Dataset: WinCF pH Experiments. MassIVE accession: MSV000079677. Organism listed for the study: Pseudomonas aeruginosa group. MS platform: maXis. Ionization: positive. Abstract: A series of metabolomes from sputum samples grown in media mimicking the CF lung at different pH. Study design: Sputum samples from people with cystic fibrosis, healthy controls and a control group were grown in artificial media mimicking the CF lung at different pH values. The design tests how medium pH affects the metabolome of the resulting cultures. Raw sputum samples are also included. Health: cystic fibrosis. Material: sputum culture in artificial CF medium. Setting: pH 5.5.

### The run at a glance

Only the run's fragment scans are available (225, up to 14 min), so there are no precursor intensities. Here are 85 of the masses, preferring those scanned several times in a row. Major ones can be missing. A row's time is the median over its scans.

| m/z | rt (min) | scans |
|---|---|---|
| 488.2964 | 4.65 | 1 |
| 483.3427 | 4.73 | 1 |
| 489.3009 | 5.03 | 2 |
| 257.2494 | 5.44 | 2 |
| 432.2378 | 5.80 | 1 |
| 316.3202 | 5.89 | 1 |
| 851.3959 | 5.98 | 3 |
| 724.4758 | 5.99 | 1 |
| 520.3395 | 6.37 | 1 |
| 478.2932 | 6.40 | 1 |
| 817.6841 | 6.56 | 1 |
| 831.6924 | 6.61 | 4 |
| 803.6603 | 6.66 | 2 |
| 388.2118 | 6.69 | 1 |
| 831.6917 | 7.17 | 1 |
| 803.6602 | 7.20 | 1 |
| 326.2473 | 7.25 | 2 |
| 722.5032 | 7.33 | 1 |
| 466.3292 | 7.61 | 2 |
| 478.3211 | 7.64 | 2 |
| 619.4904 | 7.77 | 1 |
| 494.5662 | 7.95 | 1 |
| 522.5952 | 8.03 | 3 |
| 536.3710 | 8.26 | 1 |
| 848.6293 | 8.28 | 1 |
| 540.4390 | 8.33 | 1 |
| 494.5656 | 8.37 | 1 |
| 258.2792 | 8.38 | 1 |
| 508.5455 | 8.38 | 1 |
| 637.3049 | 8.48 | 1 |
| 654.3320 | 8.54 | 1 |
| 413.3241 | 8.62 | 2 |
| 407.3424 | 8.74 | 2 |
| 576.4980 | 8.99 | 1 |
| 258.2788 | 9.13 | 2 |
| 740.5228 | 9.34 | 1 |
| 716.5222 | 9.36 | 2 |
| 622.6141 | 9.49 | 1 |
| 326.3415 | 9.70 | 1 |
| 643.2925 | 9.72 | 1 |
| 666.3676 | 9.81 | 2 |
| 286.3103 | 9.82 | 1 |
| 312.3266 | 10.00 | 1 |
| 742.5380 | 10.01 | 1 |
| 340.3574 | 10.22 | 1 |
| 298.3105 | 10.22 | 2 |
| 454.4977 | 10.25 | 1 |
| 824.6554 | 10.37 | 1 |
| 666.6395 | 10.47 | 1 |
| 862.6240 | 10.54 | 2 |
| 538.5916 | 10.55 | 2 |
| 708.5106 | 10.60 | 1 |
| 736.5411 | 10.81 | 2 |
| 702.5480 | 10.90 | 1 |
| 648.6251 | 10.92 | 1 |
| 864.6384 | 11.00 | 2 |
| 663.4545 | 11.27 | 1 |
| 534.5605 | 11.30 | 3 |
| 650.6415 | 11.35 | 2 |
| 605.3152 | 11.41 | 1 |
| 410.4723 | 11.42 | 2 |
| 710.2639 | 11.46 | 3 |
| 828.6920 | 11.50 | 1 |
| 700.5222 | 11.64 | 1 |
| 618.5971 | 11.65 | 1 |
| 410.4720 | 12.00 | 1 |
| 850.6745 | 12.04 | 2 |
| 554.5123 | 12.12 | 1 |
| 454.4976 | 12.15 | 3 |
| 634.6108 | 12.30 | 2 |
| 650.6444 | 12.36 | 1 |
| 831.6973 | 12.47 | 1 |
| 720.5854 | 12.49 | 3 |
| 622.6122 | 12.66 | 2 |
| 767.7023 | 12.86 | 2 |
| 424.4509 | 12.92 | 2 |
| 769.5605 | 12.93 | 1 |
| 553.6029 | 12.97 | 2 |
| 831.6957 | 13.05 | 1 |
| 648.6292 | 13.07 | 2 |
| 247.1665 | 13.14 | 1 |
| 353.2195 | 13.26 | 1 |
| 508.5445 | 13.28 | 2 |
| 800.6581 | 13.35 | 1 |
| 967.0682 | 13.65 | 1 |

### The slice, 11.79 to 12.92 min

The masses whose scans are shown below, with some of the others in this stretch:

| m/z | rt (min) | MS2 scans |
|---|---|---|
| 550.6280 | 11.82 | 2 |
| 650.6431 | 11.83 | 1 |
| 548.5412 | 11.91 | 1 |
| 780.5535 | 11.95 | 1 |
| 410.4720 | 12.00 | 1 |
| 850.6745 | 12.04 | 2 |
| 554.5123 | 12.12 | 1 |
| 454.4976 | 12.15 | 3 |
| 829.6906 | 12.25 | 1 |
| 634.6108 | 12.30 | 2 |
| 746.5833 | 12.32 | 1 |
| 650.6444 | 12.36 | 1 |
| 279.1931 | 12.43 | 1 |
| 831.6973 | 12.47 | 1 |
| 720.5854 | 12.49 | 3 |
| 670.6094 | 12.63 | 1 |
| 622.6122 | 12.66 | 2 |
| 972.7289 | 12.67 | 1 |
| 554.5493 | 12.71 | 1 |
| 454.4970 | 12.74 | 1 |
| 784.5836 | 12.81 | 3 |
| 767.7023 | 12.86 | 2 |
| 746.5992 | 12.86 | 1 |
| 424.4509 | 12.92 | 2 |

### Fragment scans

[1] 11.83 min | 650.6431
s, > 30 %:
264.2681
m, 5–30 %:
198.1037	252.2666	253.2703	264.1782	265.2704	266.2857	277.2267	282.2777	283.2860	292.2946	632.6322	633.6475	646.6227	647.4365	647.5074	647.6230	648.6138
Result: [M+H]+ of Cer 18:1;O2/24:0, C42H83NO3 (rule-based lipid annotation). Double-bond positions are not determined.
Assigned peaks: m/z 252.2666 C17H34N+ | m/z 264.2681 C18H34N+ | m/z 282.2777 C18H36NO+ | m/z 632.6322 C42H82NO2+ loss of H2O

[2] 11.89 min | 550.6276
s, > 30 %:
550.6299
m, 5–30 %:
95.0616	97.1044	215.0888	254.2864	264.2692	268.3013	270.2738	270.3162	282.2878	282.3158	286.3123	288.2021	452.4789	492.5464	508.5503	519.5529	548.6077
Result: Best ion formula, uncertain: C38H80N+.

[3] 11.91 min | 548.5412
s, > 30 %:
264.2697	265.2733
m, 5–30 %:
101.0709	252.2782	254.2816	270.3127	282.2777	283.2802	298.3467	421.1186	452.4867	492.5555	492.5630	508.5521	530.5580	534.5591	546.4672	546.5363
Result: The fragments point to ceramide: Cer 18:1;O2/18:0, C36H71NO3, [M+H-H2O]+.
Assigned peaks: m/z 264.2697 C18H34N+ | m/z 282.2777 C18H36NO+ | m/z 298.3467 C20H44N+

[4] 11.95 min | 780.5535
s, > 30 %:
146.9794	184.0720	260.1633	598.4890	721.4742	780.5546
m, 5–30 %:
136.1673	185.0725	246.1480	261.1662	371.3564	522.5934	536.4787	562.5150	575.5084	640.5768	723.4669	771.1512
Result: Likely formula C44H78NO8P ([M+H]+, ion C44H79NO8P+).

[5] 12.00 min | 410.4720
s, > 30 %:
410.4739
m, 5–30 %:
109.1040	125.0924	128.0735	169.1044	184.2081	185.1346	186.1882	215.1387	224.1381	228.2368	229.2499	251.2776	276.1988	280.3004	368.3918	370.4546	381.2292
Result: Best ion formula, uncertain: C28H60N+.

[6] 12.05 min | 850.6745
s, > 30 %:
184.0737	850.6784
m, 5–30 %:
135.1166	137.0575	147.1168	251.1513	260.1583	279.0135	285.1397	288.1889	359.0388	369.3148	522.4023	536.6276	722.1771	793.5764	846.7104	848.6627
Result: Low-mass fragments fit 147.1168 C11H15+, 135.1166 C10H15+.

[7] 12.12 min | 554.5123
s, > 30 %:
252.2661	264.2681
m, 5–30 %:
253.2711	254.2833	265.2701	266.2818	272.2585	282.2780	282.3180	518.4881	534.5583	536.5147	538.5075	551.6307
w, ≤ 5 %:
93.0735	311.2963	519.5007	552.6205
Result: A weak lead: Cer 34:1;O3, C34H67NO4, [M+H]+. This scan alone may not settle the call. Confidence 0.69.
Assigned peaks: m/z 254.2833 C17H36N+ | m/z 264.2681 C18H34N+ | m/z 272.2585 C16H34NO2+ | m/z 282.2780 C18H36NO+

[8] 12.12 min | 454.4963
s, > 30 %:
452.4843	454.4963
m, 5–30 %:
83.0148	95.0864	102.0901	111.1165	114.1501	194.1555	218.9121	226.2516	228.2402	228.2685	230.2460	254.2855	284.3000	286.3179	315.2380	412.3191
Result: Best ion formula, uncertain: C30H64NO+. This scan alone may not settle the call.

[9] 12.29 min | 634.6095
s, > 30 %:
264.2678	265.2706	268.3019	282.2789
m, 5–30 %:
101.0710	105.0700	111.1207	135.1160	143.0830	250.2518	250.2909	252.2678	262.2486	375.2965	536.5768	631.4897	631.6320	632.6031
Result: Lipid: Cer 18:1;O2/23:1 (C41H79NO3, [M+H]+). Double-bond positions are not determined.
Assigned peaks: m/z 105.0700 C8H9+ | m/z 135.1160 C10H15+ | m/z 250.2518 C17H32N+ | m/z 252.2678 C17H34N+ | m/z 264.2678 C18H34N+ | m/z 282.2789 C18H36NO+ | m/z 536.5768 C36H74NO+ loss of C5H6O2

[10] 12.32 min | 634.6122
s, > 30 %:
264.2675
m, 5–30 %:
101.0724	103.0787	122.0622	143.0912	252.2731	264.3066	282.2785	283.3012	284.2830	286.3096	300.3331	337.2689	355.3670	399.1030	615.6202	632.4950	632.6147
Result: ceramide; Cer 18:1;O2/23:1; C41H79NO3; [M+H]+.
Assigned peaks: m/z 264.2675 C18H34N+ | m/z 282.2785 C18H36NO+ | m/z 286.3096 C18H40NO+

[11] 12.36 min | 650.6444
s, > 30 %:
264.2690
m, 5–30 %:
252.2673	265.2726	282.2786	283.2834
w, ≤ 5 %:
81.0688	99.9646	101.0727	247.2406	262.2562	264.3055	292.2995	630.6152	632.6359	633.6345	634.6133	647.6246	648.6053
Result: Level 3: Cer 18:1;O2/24:0 | C42H83NO3 | [M+H]+. Double-bond positions are not determined.
Assigned peaks: m/z 252.2673 C17H34N+ | m/z 264.2690 C18H34N+ | m/z 282.2786 C18H36NO+

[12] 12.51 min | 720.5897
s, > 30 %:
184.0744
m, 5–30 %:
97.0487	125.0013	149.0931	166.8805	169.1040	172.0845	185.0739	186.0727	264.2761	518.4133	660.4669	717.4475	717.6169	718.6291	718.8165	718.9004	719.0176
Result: Lipid: PC O-32:0 (C40H82NO7P, [M+H]+).

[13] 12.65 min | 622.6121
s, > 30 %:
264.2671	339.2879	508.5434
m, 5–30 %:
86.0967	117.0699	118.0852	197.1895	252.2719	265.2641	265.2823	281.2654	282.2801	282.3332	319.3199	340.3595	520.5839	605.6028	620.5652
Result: Cer 18:1;O2/22:0, C40H79NO3, [M+H]+; ceramide by its class-specific fragments.
Assigned peaks: m/z 117.0699 C9H9+ | m/z 118.0852 C5H12NO2+ | m/z 197.1895 C13H25O+ | m/z 264.2671 C18H34N+ | m/z 282.2801 C18H36NO+ | m/z 339.2879 C21H39O3+ | m/z 508.5434 C34H70NO+ | m/z 520.5839 C36H74N+

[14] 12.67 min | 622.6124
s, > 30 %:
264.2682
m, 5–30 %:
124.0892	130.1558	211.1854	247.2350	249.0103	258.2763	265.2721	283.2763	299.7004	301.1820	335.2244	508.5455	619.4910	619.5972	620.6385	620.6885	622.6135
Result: Level 3: Cer 18:1;O2/22:0 | C40H79NO3 | [M+H]+.
Assigned peaks: m/z 264.2682 C18H34N+ | m/z 508.5455 C34H70NO+ | m/z 622.6135 precursor

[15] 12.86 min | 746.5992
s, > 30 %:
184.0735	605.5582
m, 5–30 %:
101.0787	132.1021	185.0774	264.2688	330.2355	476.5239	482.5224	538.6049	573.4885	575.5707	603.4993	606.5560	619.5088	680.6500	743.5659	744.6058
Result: Low-mass fragments fit 132.1021 C6H14NO2+.

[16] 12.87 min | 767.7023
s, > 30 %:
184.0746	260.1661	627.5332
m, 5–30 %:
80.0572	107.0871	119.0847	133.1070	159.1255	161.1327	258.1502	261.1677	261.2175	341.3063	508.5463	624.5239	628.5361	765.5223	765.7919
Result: Low-mass fragments fit 161.1327 C12H17+, 119.0847 C9H11+.

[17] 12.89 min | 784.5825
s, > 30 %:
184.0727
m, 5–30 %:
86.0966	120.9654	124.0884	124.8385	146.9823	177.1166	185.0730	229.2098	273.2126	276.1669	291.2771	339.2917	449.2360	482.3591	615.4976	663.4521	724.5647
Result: Probably PC 36:3, C44H82NO8P, as [M+H]+. Confidence 0.74.
Assigned peaks: m/z 86.0966 C5H12N+ | m/z 482.3591 C24H53NO6P+ | m/z 615.4976 C39H67O5+ | m/z 724.5647 C42H79NO6P+ loss of C2H4O2

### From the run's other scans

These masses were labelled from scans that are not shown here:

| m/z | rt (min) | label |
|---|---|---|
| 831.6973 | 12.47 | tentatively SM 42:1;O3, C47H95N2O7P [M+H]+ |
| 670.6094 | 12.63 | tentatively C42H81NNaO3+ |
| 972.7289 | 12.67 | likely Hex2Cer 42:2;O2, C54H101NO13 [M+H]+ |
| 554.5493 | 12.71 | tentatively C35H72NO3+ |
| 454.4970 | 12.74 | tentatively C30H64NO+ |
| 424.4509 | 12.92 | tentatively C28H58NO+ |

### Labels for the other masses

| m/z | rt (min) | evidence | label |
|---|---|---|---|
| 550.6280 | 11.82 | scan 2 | tentatively C38H80N+ |
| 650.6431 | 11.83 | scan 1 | Cer 18:1;O2/24:0, C42H83NO3 [M+H]+ |
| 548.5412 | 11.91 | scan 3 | Cer 18:1;O2/18:0, C36H71NO3 [M+H-H2O]+ |
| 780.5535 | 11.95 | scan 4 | probably C44H78NO8P [M+H]+ |
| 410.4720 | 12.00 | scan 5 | tentatively C28H60N+ |
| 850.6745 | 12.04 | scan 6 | not assigned |
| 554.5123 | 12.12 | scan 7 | tentatively Cer 34:1;O3, C34H67NO4 [M+H]+ |
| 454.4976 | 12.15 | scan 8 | tentatively C30H64NO+ |
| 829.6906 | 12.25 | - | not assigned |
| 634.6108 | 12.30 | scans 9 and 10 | Cer 18:1;O2/23:1, C41H79NO3 [M+H]+ |
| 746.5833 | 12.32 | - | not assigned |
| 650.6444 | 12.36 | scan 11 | Cer 18:1;O2/24:0, C42H83NO3 [M+H]+ |
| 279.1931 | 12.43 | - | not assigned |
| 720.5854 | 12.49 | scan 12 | PC O-32:0, C40H82NO7P [M+H]+ |
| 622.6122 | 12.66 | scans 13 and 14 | Cer 18:1;O2/22:0, C40H79NO3 [M+H]+ |
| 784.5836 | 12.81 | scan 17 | likely PC 36:3, C44H82NO8P [M+H]+ |
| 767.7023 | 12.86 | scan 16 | not assigned |
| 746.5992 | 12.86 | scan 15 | not assigned |